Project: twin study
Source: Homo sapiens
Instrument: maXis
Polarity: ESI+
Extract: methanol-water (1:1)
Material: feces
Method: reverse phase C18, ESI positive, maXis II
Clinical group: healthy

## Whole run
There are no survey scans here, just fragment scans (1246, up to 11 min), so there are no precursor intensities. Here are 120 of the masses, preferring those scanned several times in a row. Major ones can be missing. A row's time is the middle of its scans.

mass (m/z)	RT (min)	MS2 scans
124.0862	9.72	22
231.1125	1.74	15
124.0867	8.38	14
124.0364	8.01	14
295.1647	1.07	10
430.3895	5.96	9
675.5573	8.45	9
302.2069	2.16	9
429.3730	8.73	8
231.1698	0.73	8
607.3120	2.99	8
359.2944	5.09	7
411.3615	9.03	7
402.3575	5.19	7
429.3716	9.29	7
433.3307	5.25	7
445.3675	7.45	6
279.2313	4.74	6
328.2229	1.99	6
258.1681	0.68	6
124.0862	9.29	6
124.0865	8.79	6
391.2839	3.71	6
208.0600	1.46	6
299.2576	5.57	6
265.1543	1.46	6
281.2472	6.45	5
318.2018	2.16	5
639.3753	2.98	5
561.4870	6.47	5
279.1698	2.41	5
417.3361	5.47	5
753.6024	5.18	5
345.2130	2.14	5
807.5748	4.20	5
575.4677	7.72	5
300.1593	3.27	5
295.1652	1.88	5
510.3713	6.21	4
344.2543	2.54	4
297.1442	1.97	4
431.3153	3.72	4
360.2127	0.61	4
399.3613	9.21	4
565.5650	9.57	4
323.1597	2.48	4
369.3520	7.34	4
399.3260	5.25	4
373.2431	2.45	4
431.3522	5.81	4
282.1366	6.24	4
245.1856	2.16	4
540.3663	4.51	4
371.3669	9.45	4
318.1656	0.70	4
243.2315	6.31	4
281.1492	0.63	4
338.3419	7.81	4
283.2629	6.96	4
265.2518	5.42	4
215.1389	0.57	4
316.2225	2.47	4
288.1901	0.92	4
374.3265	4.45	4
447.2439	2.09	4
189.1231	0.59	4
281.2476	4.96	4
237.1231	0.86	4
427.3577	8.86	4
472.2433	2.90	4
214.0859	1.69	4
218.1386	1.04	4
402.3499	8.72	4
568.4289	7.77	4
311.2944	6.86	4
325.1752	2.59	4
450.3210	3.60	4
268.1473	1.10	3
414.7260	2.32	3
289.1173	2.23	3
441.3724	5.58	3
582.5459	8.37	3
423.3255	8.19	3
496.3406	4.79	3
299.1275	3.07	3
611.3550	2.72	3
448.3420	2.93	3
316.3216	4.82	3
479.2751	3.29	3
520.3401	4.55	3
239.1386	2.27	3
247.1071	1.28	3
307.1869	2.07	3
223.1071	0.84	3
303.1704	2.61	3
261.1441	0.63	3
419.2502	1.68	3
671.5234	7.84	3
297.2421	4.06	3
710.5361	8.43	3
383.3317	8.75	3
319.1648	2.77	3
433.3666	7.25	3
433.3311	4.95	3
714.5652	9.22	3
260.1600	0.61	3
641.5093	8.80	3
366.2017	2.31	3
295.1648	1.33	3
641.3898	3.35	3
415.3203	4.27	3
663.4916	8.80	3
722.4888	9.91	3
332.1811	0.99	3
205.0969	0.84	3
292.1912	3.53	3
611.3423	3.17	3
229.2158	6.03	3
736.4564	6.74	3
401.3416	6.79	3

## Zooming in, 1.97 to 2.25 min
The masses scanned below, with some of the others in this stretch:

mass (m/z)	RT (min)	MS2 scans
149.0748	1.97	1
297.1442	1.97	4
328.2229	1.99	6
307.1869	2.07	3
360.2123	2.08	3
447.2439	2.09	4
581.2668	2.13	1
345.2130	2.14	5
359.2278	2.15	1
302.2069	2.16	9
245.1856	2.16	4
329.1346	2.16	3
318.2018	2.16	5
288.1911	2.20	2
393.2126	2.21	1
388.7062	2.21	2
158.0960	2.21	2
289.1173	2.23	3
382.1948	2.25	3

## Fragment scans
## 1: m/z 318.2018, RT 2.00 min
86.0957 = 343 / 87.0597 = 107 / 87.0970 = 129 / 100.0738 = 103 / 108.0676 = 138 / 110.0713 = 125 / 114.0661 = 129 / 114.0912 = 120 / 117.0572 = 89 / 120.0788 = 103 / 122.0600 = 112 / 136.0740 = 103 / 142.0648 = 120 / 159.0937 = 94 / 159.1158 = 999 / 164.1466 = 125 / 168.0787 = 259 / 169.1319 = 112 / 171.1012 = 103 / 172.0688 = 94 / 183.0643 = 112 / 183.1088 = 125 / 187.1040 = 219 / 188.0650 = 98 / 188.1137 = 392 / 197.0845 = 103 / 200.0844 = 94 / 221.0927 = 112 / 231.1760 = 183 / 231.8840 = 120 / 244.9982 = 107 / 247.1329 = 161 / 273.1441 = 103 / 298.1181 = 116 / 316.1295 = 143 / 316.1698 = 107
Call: Tentative composition C14H28N3O5+. Estimated probability 0.55.
Peak assignments: m/z 86.0957 C5H12N+; m/z 108.0676 C6H8N2+•; m/z 110.0713 C5H8N3+; m/z 114.0661 C4H8N3O+; m/z 114.0912 C6H12NO+; m/z 122.0600 C7H8NO+; m/z 142.0648 C10H8N+; m/z 159.1158 C12H15+; m/z 168.0787 C9H12O3+•; m/z 169.1319 C9H17N2O+; m/z 171.1012 C9H15O3+; m/z 188.0650 C6H10N3O4+; m/z 273.1441 C12H21N2O5+ loss of C2H7N
Structure candidates for C14H27N3O5 [M+H]+, most likely first: Ser-Val-Leu, CC(C)CC(NC(=O)C(NC(=O)C(N)CO)C(C)C)C(=O)O 14%; Leu-Ser-Val, CC(C)CC(N)C(=O)NC(CO)C(=O)NC(C(=O)O)C(C)C 4%; Ser-Val-Ile, CCC(C)C(NC(=O)C(NC(=O)C(N)CO)C(C)C)C(=O)O 4%; not listed 78%

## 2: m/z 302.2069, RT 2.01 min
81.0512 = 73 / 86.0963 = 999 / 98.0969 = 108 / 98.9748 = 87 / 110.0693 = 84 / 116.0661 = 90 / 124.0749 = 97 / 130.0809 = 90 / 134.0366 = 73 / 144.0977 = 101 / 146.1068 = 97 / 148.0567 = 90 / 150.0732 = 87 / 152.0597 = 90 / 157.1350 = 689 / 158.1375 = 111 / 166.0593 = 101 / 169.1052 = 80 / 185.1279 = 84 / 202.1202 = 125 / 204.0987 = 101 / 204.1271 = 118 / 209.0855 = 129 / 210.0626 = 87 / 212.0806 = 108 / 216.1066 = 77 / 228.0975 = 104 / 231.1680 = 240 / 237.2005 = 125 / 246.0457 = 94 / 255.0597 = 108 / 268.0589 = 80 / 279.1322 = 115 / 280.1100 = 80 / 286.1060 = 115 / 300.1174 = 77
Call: Tentative composition C14H28N3O4+.

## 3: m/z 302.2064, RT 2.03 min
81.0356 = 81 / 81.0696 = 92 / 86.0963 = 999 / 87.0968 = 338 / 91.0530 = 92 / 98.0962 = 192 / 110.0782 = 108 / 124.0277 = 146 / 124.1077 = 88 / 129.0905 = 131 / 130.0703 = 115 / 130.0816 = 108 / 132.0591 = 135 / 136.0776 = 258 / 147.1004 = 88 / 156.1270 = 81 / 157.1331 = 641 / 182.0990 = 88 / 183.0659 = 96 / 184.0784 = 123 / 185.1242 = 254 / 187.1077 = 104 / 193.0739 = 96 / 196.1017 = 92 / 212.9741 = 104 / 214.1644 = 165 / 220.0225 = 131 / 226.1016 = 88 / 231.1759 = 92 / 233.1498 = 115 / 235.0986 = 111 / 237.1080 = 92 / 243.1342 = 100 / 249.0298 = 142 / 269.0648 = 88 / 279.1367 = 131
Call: Tentative composition C14H28N3O4+. A better scan would help confirm this.

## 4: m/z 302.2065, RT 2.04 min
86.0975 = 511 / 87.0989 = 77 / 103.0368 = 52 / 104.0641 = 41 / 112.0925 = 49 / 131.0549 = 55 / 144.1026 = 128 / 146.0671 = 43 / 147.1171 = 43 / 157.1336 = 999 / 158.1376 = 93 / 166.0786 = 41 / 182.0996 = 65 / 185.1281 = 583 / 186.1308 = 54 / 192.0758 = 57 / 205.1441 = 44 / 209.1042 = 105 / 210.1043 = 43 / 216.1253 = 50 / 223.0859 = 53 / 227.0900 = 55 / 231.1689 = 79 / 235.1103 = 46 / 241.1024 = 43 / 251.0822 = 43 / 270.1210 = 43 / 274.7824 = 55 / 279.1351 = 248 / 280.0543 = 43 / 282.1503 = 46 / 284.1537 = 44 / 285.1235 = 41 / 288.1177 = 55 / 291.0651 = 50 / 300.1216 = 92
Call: Likely formula C14H27N3O4 ([M+H]+, ion C14H28N3O4+). Estimated probability 0.79.
Peak assignments: m/z 144.1026 C7H14NO2+; m/z 147.1171 C11H15+; m/z 157.1336 C8H17N2O+; m/z 185.1281 C9H17N2O2+; m/z 205.1441 C10H21O4+ loss of C4H7N3; m/z 209.1042 C11H15NO3+•; m/z 231.1689 C11H23N2O3+ loss of C3H5NO
Structure candidates for C14H27N3O4 [M+H]+, most likely first: Leu-Ala-Val, CC(C)CC(N)C(=O)NC(C)C(=O)NC(C(=O)O)C(C)C 8%; Ala-Leu-Val, CC(C)CC(NC(=O)C(C)N)C(=O)NC(C(=O)O)C(C)C 7%; Ile-Ala-Val, CCC(C)C(N)C(=O)NC(C)C(=O)NC(C(=O)O)C(C)C 7%; Ala-Ile-Val, CCC(C)C(NC(=O)C(C)N)C(=O)NC(C(=O)O)C(C)C 7%; not listed 71%

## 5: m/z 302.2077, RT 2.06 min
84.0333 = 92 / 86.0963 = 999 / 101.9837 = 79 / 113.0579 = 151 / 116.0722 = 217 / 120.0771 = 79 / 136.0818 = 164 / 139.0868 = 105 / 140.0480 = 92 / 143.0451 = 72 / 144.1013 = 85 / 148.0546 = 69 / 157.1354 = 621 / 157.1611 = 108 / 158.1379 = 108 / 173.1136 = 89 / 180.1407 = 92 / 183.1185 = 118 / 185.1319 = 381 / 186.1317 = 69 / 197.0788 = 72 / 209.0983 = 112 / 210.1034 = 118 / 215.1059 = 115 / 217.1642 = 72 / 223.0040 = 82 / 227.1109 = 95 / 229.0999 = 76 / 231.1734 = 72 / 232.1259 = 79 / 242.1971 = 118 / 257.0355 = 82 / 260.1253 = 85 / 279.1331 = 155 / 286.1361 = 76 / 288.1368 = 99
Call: Tentative composition C14H28N3O4+. A better scan would help confirm this. Much of the strong signal is not assigned to this ion.

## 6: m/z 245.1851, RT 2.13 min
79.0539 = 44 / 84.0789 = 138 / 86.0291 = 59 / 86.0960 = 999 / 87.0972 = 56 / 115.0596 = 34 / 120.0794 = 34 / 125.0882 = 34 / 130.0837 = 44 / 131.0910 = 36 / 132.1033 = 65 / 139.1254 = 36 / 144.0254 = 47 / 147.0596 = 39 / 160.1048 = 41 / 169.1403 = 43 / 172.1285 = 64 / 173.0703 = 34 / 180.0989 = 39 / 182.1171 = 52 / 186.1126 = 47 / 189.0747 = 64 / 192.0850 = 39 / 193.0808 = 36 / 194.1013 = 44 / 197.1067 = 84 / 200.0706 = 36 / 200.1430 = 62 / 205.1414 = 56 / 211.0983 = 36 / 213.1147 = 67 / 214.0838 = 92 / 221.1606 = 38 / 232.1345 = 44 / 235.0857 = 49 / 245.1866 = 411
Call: Likely formula C12H24N2O3 ([M+H]+, ion C12H25N2O3+). Estimated probability 0.91. Likely class: Carboxylic acids and derivatives.
Peak assignments: m/z 79.0539 C6H7+; m/z 86.0960 C5H12N+; m/z 182.1171 C10H16NO2+; m/z 186.1126 C9H16NO3+ loss of C3H9N; m/z 245.1866 C12H25N2O3+ precursor
Structure candidates for C12H24N2O3 [M+H]+, most likely first: Leucylleucine, CC(C)CC(N)C(=O)NC(CC(C)C)C(=O)O 10%; H-Leu-Ile-OH, CCC(C)C(NC(=O)C(N)CC(C)C)C(=O)O 6%; not listed 84%

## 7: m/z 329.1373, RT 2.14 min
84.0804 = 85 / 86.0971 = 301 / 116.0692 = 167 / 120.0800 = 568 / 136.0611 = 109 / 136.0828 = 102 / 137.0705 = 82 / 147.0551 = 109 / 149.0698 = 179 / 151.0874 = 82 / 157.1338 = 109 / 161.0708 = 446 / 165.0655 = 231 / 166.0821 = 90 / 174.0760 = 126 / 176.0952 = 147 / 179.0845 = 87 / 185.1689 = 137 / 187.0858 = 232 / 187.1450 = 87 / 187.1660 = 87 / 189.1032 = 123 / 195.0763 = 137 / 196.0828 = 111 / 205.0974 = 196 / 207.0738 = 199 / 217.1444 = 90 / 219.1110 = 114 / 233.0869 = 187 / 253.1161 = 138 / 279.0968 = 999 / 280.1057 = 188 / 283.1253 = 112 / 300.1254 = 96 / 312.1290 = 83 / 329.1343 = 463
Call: Small ions: 157.1338 C8H17N2O+, 120.0800 C8H10N+, 116.0692 C5H10NO2+, 86.0971 C5H12N+, 84.0804 C5H10N+. No formula scored well. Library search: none.

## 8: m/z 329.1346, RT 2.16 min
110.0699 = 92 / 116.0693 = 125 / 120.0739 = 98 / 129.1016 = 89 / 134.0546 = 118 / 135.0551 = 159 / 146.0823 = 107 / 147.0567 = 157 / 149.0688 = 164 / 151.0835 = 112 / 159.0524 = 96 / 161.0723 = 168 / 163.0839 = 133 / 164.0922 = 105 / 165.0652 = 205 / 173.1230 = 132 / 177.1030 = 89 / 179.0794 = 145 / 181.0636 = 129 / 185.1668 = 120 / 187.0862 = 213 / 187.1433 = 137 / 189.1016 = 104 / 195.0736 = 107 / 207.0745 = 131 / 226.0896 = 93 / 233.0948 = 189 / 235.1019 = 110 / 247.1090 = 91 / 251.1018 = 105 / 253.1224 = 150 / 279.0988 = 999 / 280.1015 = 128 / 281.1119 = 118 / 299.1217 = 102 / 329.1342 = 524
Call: Ion formula C14H21N2O7+; adduct and structure open. A better scan would help confirm this.

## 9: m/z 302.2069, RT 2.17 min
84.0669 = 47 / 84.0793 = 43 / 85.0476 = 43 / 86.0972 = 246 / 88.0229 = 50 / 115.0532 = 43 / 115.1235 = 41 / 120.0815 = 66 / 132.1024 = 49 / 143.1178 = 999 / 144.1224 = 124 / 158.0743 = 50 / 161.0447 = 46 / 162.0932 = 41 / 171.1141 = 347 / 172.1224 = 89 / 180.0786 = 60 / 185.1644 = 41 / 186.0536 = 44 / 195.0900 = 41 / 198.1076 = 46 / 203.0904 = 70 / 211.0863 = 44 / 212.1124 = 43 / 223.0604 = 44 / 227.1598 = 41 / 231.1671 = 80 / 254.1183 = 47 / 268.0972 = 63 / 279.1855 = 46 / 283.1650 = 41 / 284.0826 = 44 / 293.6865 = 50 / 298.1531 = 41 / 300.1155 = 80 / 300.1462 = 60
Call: Tentative composition C14H28N3O4+. Estimated probability 0.55.
Peak assignments: m/z 86.0972 C5H12N+; m/z 115.0532 C9H7+; m/z 115.1235 C6H15N2+; m/z 120.0815 C8H10N+; m/z 132.1024 C6H14NO2+; m/z 143.1178 C7H15N2O+; m/z 185.1644 C10H21N2O+
Structure candidates for C14H27N3O4 [M+H]+, most likely first: Gly-Leu-Ile, CCC(C)C(NC(=O)C(CC(C)C)NC(=O)CN)C(=O)O 11%; Gly-Ile-Ile, CCC(C)C(NC(=O)C(NC(=O)CN)C(C)CC)C(=O)O 8%; Val-Ala-Ile, CCC(C)C(NC(=O)C(C)NC(=O)C(N)C(C)C)C(=O)O 8%; Gly-Ile-Leu, CCC(C)C(NC(=O)CN)C(=O)NC(CC(C)C)C(=O)O 7%; Ala-Val-Leu, CC(C)CC(NC(=O)C(NC(=O)C(C)N)C(C)C)C(=O)O 6%; not listed 60%

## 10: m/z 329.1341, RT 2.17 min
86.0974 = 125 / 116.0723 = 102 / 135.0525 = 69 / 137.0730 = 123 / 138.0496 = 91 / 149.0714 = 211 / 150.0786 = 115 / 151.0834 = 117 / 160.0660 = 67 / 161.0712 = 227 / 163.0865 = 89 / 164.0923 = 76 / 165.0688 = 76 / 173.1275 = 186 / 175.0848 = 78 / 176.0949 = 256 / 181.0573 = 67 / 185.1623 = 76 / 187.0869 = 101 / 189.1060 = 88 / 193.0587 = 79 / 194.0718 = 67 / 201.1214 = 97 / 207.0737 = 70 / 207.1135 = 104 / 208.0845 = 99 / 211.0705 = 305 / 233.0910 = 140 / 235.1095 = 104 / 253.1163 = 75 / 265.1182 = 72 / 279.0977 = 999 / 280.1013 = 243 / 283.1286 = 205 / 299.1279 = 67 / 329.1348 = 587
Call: Likely formula C14H20N2O7 ([M+H]+, ion C14H21N2O7+). Estimated probability 0.89.
Peak assignments: m/z 149.0714 C8H9N2O+; m/z 150.0786 C8H10N2O+•; m/z 161.0712 C9H9N2O+; m/z 163.0865 C9H11N2O+; m/z 164.0923 C6H14NO4+; m/z 165.0688 C13H9+; m/z 173.1275 C8H17N2O2+; m/z 175.0848 C10H11N2O+; m/z 176.0949 C10H12N2O+•; m/z 187.0869 C11H11N2O+; m/z 201.1214 C9H17N2O3+; m/z 207.1135 C11H15N2O2+; m/z 211.0705 C9H11N2O4+; m/z 233.0910 C12H13N2O3+; m/z 253.1163 C12H17N2O4+ loss of C2H4O3; m/z 265.1182 C13H17N2O4+ loss of CH2O2 + H2O; m/z 279.0977 C13H15N2O5+; m/z 283.1286 C13H19N2O5+ loss of CH2O2; m/z 329.1348 C14H21N2O7+ precursor
Structure candidates for C14H20N2O7 [M+H]+, most likely first: CC=C(NC1=C(OC)C(=NCC(=O)O)CC(O)(CO)C1)C(=O)O 21%; COC1=C(NC(C(=O)O)C(C)O)C=C(CO)CC1=NCC(=O)O (in silico) 7%; not listed 72%

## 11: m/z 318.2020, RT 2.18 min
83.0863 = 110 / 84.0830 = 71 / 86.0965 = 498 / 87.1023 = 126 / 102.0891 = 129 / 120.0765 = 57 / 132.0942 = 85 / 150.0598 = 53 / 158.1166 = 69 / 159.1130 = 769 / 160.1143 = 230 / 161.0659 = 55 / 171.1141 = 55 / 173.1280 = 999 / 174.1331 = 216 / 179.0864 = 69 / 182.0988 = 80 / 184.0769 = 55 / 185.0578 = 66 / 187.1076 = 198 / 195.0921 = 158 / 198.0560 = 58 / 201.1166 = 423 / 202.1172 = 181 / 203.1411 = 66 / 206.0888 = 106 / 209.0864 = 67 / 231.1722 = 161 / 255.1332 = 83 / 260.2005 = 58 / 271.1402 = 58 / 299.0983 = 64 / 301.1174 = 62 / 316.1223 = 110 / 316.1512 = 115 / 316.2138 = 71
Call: Likely formula C14H27N3O5 ([M+H]+, ion C14H28N3O5+). Estimated probability 0.79.
Peak assignments: m/z 83.0863 C6H11+; m/z 86.0965 C5H12N+; m/z 120.0765 C3H10N3O2+; m/z 158.1166 C8H16NO2+; m/z 159.1130 C7H15N2O2+; m/z 173.1280 C8H17N2O2+; m/z 187.1076 C8H15N2O3+; m/z 255.1332 C12H19N2O4+
Structure candidates for C14H27N3O5 [M+H]+, most likely first: Ser-Val-Ile, CCC(C)C(NC(=O)C(NC(=O)C(N)CO)C(C)C)C(=O)O 19%; Ser-Ile-Val, CCC(C)C(NC(=O)C(N)CO)C(=O)NC(C(=O)O)C(C)C 11%; Ser-Leu-Val, CC(C)CC(NC(=O)C(N)CO)C(=O)NC(C(=O)O)C(C)C 9%; Ser-Val-Leu, CC(C)CC(NC(=O)C(NC(=O)C(N)CO)C(C)C)C(=O)O 8%; Leu-Ser-Val, CC(C)CC(N)C(=O)NC(CO)C(=O)NC(C(=O)O)C(C)C 7%; not listed 46%

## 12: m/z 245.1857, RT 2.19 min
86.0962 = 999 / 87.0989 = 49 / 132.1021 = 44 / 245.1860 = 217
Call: Likely formula C12H24N2O3 ([M+H]+, ion C12H25N2O3+). Estimated probability 0.99.
Peak assignments: m/z 86.0962 C5H12N+; m/z 132.1021 C6H14NO2+; m/z 245.1860 C12H25N2O3+ precursor
Structure candidates for C12H24N2O3 [M+H]+, most likely first: Isoleucylisoleucine, CCC(C)C(N)C(=O)NC(C(=O)O)C(C)CC 6%; Leucylleucine, CC(C)CC(N)C(=O)NC(CC(C)C)C(=O)O 5%; H-Leu-Ile-OH, CCC(C)C(NC(=O)C(N)CC(C)C)C(=O)O 5%; H-Ile-Leu-OH, CCC(C)C(N)C(=O)NC(CC(C)C)C(=O)O 4%; not listed 80%

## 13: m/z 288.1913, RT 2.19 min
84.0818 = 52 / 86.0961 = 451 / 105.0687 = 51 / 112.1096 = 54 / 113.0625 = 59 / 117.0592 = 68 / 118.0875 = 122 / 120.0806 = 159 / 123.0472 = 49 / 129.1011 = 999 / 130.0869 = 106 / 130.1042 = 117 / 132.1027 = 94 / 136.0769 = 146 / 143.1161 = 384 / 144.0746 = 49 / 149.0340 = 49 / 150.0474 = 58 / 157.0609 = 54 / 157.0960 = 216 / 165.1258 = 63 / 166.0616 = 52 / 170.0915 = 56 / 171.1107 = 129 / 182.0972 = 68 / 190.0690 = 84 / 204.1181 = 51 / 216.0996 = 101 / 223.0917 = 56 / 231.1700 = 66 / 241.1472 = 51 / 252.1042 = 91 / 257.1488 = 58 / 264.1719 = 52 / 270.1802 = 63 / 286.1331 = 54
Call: Likely formula C13H25N3O4 ([M+H]+, ion C13H26N3O4+). A better scan would help confirm this. Estimated probability 0.74.
Peak assignments: m/z 86.0961 C5H12N+; m/z 105.0687 C8H9+; m/z 120.0806 C8H10N+; m/z 129.1011 C6H13N2O+; m/z 130.0869 C6H12NO2+; m/z 149.0340 C7H5N2O2+; m/z 157.0609 C6H9N2O3+; m/z 157.0960 C7H13N2O2+; m/z 170.0915 C7H12N3O2+; m/z 231.1700 C11H23N2O3+ loss of C2H3NO; m/z 257.1488 C12H21N2O4+ loss of CH5N; m/z 270.1802 C13H24N3O3+ loss of H2O
Structure candidates for C13H25N3O4 [M+H]+, most likely first: Gly-Val-Ile, CCC(C)C(NC(=O)C(NC(=O)CN)C(C)C)C(=O)O 14%; Gly-Val-Leu, CC(C)CC(NC(=O)C(NC(=O)CN)C(C)C)C(=O)O 9%; not listed 77%

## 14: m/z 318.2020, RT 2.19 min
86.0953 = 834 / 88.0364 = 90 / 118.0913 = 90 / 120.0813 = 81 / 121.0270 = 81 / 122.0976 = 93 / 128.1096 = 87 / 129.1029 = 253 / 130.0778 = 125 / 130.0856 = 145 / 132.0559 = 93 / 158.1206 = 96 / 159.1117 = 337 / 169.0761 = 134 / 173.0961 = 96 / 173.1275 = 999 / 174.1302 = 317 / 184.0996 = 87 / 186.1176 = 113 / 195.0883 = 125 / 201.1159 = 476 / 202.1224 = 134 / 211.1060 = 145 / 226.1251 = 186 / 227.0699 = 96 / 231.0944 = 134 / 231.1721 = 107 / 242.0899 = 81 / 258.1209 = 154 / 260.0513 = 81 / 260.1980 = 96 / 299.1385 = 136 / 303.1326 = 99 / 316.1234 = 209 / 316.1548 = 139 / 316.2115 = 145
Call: Likely formula C14H27N3O5 ([M+H]+, ion C14H28N3O5+). Estimated probability 0.77.
Peak assignments: m/z 86.0953 C5H12N+; m/z 120.0813 C8H10N+; m/z 129.1029 C6H13N2O+; m/z 130.0778 C10H10+•; m/z 130.0856 C6H12NO2+; m/z 132.0559 C7H6N3+; m/z 159.1117 C7H15N2O2+; m/z 169.0761 C11H9N2+; m/z 173.0961 C12H13O+; m/z 173.1275 C8H17N2O2+; m/z 202.1224 C13H16NO+; m/z 258.1209 C11H18N2O5+•
Structure candidates for C14H27N3O5 [M+H]+, most likely first: Ser-Ile-Val, CCC(C)C(NC(=O)C(N)CO)C(=O)NC(C(=O)O)C(C)C 19%; Ser-Leu-Val, CC(C)CC(NC(=O)C(N)CO)C(=O)NC(C(=O)O)C(C)C 12%; Ser-Val-Ile, CCC(C)C(NC(=O)C(NC(=O)C(N)CO)C(C)C)C(=O)O 9%; Leu-Ser-Val, CC(C)CC(N)C(=O)NC(CO)C(=O)NC(C(=O)O)C(C)C 9%; Ile-Ser-Val, CCC(C)C(N)C(=O)NC(CO)C(=O)NC(C(=O)O)C(C)C 4%; not listed 47%

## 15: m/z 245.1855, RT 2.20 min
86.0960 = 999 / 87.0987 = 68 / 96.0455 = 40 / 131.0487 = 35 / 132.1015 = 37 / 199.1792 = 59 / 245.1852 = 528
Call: [M+H]+ of C12H24N2O3; probably H-Ile-Leu-OH, CCC(C)C(N)C(=O)NC(CC(C)C)C(=O)O or a near isomer. Estimated probability 0.79.
Peak assignments: m/z 86.0960 C5H12N+; m/z 199.1792 C11H23N2O+ loss of CH2O2; m/z 245.1852 C12H25N2O3+ precursor

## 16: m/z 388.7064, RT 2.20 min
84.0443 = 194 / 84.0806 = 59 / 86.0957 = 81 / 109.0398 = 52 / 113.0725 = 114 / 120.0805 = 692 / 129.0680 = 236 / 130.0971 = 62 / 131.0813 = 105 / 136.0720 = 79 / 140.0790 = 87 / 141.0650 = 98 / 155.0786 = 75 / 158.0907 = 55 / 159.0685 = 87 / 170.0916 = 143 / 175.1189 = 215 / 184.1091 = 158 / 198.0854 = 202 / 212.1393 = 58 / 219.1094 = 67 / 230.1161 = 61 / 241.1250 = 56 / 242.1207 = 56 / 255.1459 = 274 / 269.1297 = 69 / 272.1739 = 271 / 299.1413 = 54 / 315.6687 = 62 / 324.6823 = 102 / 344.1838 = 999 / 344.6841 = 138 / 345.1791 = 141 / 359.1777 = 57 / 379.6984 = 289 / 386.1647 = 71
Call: Small ions: 141.0650 C6H9N2O2+, 120.0805 C8H10N+, 86.0957 C5H12N+, 84.0806 C5H10N+, 84.0443 C4H6NO+. No formula scored well. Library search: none.

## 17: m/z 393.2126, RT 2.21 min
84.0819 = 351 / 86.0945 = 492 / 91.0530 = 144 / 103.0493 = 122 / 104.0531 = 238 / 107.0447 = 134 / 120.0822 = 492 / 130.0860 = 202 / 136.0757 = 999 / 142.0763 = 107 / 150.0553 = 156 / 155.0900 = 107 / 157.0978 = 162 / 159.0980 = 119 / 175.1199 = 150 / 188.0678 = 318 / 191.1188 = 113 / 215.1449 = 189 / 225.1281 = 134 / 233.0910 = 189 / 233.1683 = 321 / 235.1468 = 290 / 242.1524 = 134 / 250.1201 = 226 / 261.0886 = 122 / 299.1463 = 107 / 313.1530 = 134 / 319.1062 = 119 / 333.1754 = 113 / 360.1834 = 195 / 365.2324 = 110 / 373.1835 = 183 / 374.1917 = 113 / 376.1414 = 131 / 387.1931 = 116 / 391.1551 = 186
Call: Tentative composition C19H29N4O5+. This spectrum alone may not be enough to confirm it. Estimated probability 0.58.
Peak assignments: m/z 91.0530 C7H7+; m/z 103.0493 C3H7N2O2+; m/z 107.0447 C2H7N2O3+; m/z 130.0860 C6H12NO2+; m/z 136.0757 C8H10NO+; m/z 142.0763 C11H10+•; m/z 150.0553 C8H8NO2+; m/z 157.0978 C7H13N2O2+; m/z 225.1281 C16H17O+; m/z 233.0910 C12H13N2O3+; m/z 242.1524 C16H20NO+; m/z 250.1201 C17H16NO+; m/z 261.0886 C16H11N3O+•; m/z 299.1463 C13H21N3O5+•; m/z 313.1530 C18H21N2O3+; m/z 374.1917 C19H26N4O4+•

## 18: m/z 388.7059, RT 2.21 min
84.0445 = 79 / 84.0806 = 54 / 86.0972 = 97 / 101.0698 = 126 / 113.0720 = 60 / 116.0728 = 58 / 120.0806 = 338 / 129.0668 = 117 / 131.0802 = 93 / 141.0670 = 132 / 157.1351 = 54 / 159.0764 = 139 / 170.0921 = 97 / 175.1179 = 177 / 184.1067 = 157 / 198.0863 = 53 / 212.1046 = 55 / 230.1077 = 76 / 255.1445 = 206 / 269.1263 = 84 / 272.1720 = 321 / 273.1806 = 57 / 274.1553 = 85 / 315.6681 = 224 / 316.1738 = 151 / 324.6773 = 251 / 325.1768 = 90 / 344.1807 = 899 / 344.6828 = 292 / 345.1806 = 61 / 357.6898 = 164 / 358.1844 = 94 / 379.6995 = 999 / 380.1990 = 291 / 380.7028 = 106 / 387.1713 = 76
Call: Small ions: 131.0802 C5H11N2O2+, 120.0806 C8H10N+, 101.0698 C4H9N2O+, 86.0972 C5H12N+, 84.0806 C5H10N+, 84.0445 C4H6NO+. No formula scored well. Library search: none.

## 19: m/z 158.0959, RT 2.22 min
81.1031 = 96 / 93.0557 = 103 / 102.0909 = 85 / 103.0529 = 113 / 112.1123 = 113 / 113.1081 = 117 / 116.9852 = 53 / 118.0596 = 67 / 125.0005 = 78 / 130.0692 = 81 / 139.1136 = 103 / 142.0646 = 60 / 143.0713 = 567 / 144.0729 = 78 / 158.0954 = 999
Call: Likely formula C11H11N ([M+H]+, ion C11H12N+).

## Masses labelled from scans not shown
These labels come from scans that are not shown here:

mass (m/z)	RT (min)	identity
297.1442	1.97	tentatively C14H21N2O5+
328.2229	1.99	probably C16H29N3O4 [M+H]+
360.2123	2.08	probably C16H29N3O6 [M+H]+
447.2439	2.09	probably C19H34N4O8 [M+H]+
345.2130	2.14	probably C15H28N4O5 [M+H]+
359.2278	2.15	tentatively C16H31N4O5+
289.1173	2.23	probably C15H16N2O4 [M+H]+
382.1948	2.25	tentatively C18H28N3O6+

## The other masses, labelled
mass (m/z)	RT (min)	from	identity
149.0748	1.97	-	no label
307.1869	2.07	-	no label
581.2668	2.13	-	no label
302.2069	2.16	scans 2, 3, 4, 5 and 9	probably C14H27N3O4 [M+H]+
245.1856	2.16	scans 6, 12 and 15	likely H-Ile-Leu-OH or an isomer, C12H24N2O3 [M+H]+
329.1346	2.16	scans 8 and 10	probably C14H20N2O7 [M+H]+
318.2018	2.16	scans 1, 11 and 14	probably C14H27N3O5 [M+H]+
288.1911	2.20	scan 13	probably C13H25N3O4 [M+H]+
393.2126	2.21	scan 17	tentatively C19H29N4O5+
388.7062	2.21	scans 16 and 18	no label
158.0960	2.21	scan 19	probably C11H11N [M+H]+